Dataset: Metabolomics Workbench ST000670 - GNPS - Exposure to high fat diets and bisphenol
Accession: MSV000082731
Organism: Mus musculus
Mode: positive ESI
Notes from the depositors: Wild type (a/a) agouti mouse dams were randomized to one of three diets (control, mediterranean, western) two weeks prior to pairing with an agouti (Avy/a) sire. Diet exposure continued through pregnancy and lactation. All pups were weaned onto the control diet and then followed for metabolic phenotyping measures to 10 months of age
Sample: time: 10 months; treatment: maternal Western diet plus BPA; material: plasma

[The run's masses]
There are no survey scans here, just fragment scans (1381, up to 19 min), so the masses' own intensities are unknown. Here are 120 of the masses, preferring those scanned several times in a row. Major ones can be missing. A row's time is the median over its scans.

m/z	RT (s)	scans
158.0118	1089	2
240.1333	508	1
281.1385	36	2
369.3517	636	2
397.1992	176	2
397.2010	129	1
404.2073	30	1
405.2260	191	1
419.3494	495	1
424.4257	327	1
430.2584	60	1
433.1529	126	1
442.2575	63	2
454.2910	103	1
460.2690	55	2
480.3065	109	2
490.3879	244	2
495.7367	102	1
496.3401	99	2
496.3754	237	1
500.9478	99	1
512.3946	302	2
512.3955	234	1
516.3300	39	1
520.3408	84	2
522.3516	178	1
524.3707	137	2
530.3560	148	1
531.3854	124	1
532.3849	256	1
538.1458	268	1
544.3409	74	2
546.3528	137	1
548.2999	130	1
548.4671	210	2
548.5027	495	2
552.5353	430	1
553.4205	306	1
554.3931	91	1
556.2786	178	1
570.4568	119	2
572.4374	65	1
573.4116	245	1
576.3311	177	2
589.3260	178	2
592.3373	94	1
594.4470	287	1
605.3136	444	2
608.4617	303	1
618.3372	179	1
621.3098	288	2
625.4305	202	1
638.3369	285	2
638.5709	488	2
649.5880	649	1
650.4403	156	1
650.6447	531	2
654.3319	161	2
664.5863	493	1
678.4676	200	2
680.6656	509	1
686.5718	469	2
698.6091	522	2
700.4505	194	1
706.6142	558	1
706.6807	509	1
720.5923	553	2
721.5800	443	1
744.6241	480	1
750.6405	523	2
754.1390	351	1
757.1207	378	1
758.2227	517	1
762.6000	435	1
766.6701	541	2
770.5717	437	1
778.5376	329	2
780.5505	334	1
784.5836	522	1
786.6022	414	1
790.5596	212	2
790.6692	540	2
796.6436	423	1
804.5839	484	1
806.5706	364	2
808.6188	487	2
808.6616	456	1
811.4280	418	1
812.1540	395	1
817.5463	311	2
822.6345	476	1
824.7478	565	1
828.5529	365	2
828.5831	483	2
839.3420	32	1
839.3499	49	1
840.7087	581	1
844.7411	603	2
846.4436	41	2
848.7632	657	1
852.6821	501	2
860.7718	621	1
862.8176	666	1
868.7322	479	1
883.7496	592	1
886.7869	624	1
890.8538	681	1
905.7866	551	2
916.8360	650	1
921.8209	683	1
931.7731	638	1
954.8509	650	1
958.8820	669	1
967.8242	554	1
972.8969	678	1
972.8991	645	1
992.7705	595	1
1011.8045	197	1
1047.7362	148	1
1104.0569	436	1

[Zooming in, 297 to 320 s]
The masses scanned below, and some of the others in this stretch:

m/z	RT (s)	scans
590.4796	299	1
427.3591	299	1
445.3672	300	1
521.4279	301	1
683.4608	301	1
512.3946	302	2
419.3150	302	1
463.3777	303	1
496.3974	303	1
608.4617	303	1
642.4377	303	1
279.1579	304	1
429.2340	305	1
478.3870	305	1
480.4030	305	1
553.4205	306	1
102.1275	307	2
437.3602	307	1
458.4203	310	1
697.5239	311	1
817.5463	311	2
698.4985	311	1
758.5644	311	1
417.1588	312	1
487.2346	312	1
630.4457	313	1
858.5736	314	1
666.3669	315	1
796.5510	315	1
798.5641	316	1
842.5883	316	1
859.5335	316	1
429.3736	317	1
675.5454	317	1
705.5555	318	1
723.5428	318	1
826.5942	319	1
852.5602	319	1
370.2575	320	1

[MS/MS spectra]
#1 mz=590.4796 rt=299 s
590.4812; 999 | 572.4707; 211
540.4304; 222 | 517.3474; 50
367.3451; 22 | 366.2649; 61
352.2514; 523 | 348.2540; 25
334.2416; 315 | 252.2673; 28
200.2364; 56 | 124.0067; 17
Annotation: Best ion formula, uncertain: C33H68NO5S+. This scan alone may not settle the call. Estimated probability 0.76.
Peaks: 200.2364 C13H30N+; 252.2673 C17H34N+; 334.2416 C17H36NO3S+; 348.2540 C18H38NO3S+; 352.2514 C17H38NO4S+; 366.2649 C18H40NO4S+; 572.4707 C33H66NO4S+ (loss of H2O); 590.4812 precursor
Chance of each structure for C33H67NO5S [M+H]+: 2-(hexadecanoylamino)-3-hydroxyheptadecane-1-sulfonic acid, CCCCCCCCCCCCCCCC(=O)NC(CS(=O)(=O)O)C(O)CCCCCCCCCCCCCC: 0.15; 3-hydroxy-2-(pentadecanoylamino)octadecane-1-sulfonic acid, CCCCCCCCCCCCCCCC(O)C(CS(=O)(=O)O)NC(=O)CCCCCCCCCCCCCC: 0.04; something else: 0.81

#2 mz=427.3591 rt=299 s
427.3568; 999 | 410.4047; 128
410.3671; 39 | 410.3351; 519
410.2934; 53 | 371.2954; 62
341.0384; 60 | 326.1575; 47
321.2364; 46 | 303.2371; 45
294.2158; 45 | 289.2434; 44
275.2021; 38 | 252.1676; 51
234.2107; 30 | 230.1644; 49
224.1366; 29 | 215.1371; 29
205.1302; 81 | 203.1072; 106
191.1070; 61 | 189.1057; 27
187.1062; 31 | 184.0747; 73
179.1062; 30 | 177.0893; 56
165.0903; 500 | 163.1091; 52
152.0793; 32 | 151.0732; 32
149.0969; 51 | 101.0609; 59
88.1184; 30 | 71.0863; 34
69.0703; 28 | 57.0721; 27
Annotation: Mass differences fit NH3 to 410.3351, C4H8 to 371.2954. Fragments with one fitting formula: 149.0969 C10H13O+, 101.0609 C5H9O2+, 71.0863 C5H11+, 69.0703 C5H9+. Formula: undetermined. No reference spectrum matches.

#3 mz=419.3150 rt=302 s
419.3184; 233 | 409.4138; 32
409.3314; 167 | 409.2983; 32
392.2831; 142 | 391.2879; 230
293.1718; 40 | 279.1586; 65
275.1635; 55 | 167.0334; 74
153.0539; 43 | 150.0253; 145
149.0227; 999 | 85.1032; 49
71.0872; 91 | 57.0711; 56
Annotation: Best ion formula, uncertain: C26H43O4+. Estimated probability 0.54. Class: Benzene and substituted derivatives.
Peaks: 57.0711 C4H9+; 149.0227 C8H5O3+; 153.0539 C8H9O3+; 167.0334 C8H7O4+; 275.1635 C17H23O3+; 279.1586 C16H23O4+; 419.3184 precursor
Chance of each structure for C26H42O4 [M+H]+: 2-(15-methylheptadecoxycarbonyl)benzoic acid, CCC(C)CCCCCCCCCCCCCCOC(=O)c1ccccc1C(=O)O: 0.06; Diisononyl phthalate, CC(C)CCCCCCOC(=O)c1ccccc1C(=O)OCCCCCCC(C)C: 0.06; 2-(16-methylheptadecoxycarbonyl)benzoic acid, CC(C)CCCCCCCCCCCCCCCOC(=O)c1ccccc1C(=O)O: 0.05; something else: 0.83

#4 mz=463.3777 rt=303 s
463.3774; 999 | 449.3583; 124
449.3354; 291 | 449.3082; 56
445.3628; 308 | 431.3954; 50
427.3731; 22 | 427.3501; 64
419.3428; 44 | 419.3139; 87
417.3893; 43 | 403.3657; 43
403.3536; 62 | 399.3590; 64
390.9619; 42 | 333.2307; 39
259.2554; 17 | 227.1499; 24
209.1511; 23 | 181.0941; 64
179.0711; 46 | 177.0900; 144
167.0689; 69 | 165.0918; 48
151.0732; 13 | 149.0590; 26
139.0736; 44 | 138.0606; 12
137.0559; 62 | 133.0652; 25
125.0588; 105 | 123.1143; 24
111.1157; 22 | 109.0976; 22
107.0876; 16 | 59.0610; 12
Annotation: Best ion formula, uncertain: C29H51O4+.

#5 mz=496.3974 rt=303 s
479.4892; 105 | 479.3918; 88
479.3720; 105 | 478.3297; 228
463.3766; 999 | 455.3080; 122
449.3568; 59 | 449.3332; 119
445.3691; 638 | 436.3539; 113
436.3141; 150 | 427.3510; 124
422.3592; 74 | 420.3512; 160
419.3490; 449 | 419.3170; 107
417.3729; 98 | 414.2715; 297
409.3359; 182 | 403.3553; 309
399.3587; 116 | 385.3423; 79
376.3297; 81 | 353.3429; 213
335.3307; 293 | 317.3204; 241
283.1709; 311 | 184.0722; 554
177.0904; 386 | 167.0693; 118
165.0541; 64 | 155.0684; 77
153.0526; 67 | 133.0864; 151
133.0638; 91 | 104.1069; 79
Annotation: Mass differences fit NH3 to 479.3720. Fragments with one fitting formula: 104.1069 C5H14NO+. Formula: undetermined. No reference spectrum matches.

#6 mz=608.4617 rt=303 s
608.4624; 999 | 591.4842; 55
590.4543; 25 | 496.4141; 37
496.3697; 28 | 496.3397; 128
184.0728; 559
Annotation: C32H67NO7P+; most likely C32H66NO7P as [M+H]+. No structure assigned. Estimated probability 0.76. Class: Glycerophospholipids.
Peaks: 184.0728 C5H15NO4P+; 496.3397 C24H51NO7P+; 496.4141 C26H59NO5P+; 590.4543 C32H65NO6P+ (loss of H2O); 608.4624 precursor

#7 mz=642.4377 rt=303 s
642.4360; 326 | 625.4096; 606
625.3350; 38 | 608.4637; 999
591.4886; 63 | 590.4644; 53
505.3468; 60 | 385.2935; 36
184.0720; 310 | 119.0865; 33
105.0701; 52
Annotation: Mass differences fit NH3 to 625.4096. Fragments with one fitting formula: 105.0701 C8H9+. Formula: undetermined. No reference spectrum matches.

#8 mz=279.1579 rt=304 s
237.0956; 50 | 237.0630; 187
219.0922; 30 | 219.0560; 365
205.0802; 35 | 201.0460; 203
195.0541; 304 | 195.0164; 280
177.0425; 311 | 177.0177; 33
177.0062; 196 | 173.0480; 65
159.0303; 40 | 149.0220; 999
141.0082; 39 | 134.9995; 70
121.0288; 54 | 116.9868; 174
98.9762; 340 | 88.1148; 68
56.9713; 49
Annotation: Ion formula C16H23O4+; adduct and structure open. Possibly formed in the source. Much of the strong signal is not assigned to this ion.

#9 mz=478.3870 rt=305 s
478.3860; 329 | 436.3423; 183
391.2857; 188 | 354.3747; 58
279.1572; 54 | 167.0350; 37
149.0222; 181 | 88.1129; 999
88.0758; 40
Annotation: Best ion formula, uncertain: C29H52NO4+. Estimated probability 0.83.
Peaks: 88.1129 C5H14N+; 149.0222 C8H5O3+; 279.1572 C16H23O4+; 354.3747 C23H48NO+; 391.2857 C24H39O4+ (loss of C5H13N); 436.3423 C26H46NO4+ (loss of C3H6); 478.3860 precursor

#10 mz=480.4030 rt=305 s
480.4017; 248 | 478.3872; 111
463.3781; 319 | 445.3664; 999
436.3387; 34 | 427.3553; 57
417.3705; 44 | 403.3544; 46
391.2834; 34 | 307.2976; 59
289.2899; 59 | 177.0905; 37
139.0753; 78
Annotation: C29H54NO4+; most likely C29H50O4 as [M+NH4]+. No structure assigned. Estimated probability 0.80.
Peaks: 139.0753 C8H11O2+; 289.2899 C21H37+; 307.2976 C21H39O+; 403.3544 C27H47O2+ (loss of C2H7NO2); 417.3705 C28H49O2+ (loss of CH5NO2); 427.3553 C29H47O2+ (loss of 2 H2O + NH3); 445.3664 C29H49O3+ (loss of H2O + NH3); 463.3781 C29H51O4+ (loss of NH3); 480.4017 precursor
Chance of each structure for C29H50O4 [M+NH4]+: Alpha-Tocospiro A, CC(=O)C1(O)C(C)=C(C)C(=O)C12CCC(C)(CCCC(C)CCCC(C)CCCC(C)C)O2: 0.19; CC1=C(C)C(=O)C2(CCC(C)(O)CCCC(C)CCCC(C)CCCC(C)C)OC2(C)C1=O: 0.12; CC(=O)C12OC(C)(CCCC(C)CCCC(C)CCCC(C)C)CCC1(O)C(=O)C(C)=C2C: 0.07; something else: 0.62

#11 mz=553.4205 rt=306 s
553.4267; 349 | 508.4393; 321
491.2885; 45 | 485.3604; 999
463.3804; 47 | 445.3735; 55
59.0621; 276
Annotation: Ion formula C31H57N2O6+; adduct and structure open. This ion alone may not settle the call. Estimated probability 0.93.
Peaks: 463.3804 C29H51O4+ (loss of C2H6N2O2); 485.3604 C26H49N2O6+ (loss of C5H8); 553.4267 precursor

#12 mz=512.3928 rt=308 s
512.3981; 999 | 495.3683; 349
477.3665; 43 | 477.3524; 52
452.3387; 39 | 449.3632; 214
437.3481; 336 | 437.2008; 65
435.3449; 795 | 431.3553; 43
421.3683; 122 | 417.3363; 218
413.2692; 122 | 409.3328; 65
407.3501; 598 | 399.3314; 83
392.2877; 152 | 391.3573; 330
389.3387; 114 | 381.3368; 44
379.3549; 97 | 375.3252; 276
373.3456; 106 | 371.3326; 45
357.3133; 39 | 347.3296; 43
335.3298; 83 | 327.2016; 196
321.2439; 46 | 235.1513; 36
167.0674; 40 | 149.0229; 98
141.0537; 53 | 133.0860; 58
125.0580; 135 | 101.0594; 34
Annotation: Ion formula C29H54NO6+; adduct and structure open. Estimated probability 0.97.
Peaks: 101.0594 C5H9O2+; 141.0537 C7H9O3+; 149.0229 C8H5O3+; 321.2439 C20H33O3+; 335.3298 C23H43O+; 347.3296 C24H43O+; 371.3326 C26H43O+; 373.3456 C26H45O+; 375.3252 C25H43O2+; 379.3549 C25H47O2+; 381.3368 C24H45O3+; 389.3387 C26H45O2+; 391.3573 C26H47O2+; 407.3501 C26H47O3+; 409.3328 C25H45O4+; 417.3363 C27H45O3+; 421.3683 C27H49O3+ (loss of C2H5NO3); 431.3553 C28H47O3+; 435.3449 C27H47O4+ (loss of C2H7NO2); 449.3632 C28H49O4+ (loss of CH5NO2); 452.3387 C26H46NO5+ (loss of C3H8O); 495.3683 C29H51O6+ (loss of NH3); 512.3981 precursor

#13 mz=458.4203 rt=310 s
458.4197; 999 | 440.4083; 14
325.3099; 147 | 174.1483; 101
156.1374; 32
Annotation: C27H56NO4+; most likely C27H55NO4 as [M+H]+. No structure assigned. Estimated probability 0.94. Class: Fatty Acyls.
Peaks: 156.1374 C9H18NO+; 174.1483 C9H20NO2+; 325.3099 C21H41O2+; 440.4083 C27H54NO3+ (loss of H2O); 458.4197 precursor
Chance of each structure for C27H55NO4 [M+H]+: CCCCCCCCCCCCCCCCCC(=O)OC(C)CN(CC(C)O)CC(C)O (in silico): 0.10; something else: 0.90

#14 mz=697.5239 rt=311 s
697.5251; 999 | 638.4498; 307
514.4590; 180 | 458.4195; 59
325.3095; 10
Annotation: Lipid SM 32:1;O2 (C37H75N2O6P, [M+Na]+); chains and positions are not fixed. Estimated probability 0.94.
Peaks: 638.4498 C34H66NNaO6P+ (loss of C3H9N); 697.5251 precursor

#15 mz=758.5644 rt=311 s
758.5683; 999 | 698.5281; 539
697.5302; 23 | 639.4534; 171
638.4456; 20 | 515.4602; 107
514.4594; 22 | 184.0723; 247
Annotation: Lipid PC 34:2 (C42H80NO8P, [M+H]+); chains and positions are not fixed. Estimated probability 0.97.
Peaks: 184.0723 C5H15NO4P+; 515.4602 C31H64O3P+; 758.5683 precursor

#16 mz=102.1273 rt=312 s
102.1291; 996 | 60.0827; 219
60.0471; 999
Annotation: Best ion formula, uncertain: C6H16N+.

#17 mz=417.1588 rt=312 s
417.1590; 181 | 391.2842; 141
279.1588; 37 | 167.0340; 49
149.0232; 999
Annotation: Ranked ion formulas (unconfirmed): C20H25N4O4S+, score 0.27; C21H26N2O5P+, score 0.12. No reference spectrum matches.

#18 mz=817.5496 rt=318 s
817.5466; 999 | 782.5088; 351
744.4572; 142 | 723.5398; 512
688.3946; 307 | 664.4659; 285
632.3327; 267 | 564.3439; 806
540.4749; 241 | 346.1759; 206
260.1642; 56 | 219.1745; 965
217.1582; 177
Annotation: Best ion formula, uncertain: C48H73N4O7+. This scan alone may not settle the call. Estimated probability 0.73.
Peaks: 217.1582 C15H21O+; 219.1745 C15H23O+; 260.1642 C16H22NO2+; 346.1759 C18H24N3O4+; 564.3439 C33H46N3O5+; 632.3327 C36H46N3O7+; 664.4659 C40H62N3O5+; 688.3946 C40H54N3O7+; 744.4572 C44H62N3O7+ (loss of C4H11N); 782.5088 C48H68N3O6+ (loss of H2O + NH3); 817.5466 precursor

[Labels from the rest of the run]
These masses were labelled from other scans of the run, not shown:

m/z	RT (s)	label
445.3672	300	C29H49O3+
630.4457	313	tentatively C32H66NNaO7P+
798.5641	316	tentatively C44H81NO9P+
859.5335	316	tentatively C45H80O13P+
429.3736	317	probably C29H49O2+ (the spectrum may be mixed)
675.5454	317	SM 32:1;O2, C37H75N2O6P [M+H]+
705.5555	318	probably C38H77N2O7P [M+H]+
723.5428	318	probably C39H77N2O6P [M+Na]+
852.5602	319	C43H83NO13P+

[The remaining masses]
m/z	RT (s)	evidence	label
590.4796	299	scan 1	tentatively C33H68NO5S+
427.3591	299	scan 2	unknown
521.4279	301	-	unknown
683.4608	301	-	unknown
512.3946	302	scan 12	C29H54NO6+
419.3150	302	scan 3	tentatively C26H43O4+
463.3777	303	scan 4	tentatively C29H51O4+
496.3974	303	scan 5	unknown
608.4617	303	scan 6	probably C32H66NO7P [M+H]+
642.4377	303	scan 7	unknown
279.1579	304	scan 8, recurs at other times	probably C16H23O4+ (the spectrum may be mixed) (perhaps background, or a peak's tail)
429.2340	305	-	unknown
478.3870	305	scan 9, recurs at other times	tentatively C29H52NO4+ (perhaps background, or a peak's tail)
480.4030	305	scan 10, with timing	probably C29H50O4 [M+NH4]+, though it may just be [M+Na]+ of the molecule that gives 458.4203 (C27H55NO4)
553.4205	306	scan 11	probably C31H57N2O6+
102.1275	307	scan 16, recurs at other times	tentatively C6H16N+ (perhaps background, or a peak's tail)
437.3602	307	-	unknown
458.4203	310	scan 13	probably C27H55NO4 [M+H]+
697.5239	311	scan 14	SM 32:1;O2, C37H75N2O6P [M+Na]+
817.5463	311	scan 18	tentatively C48H73N4O7+
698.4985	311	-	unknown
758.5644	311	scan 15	PC 34:2, C42H80NO8P [M+H]+
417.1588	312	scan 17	unknown
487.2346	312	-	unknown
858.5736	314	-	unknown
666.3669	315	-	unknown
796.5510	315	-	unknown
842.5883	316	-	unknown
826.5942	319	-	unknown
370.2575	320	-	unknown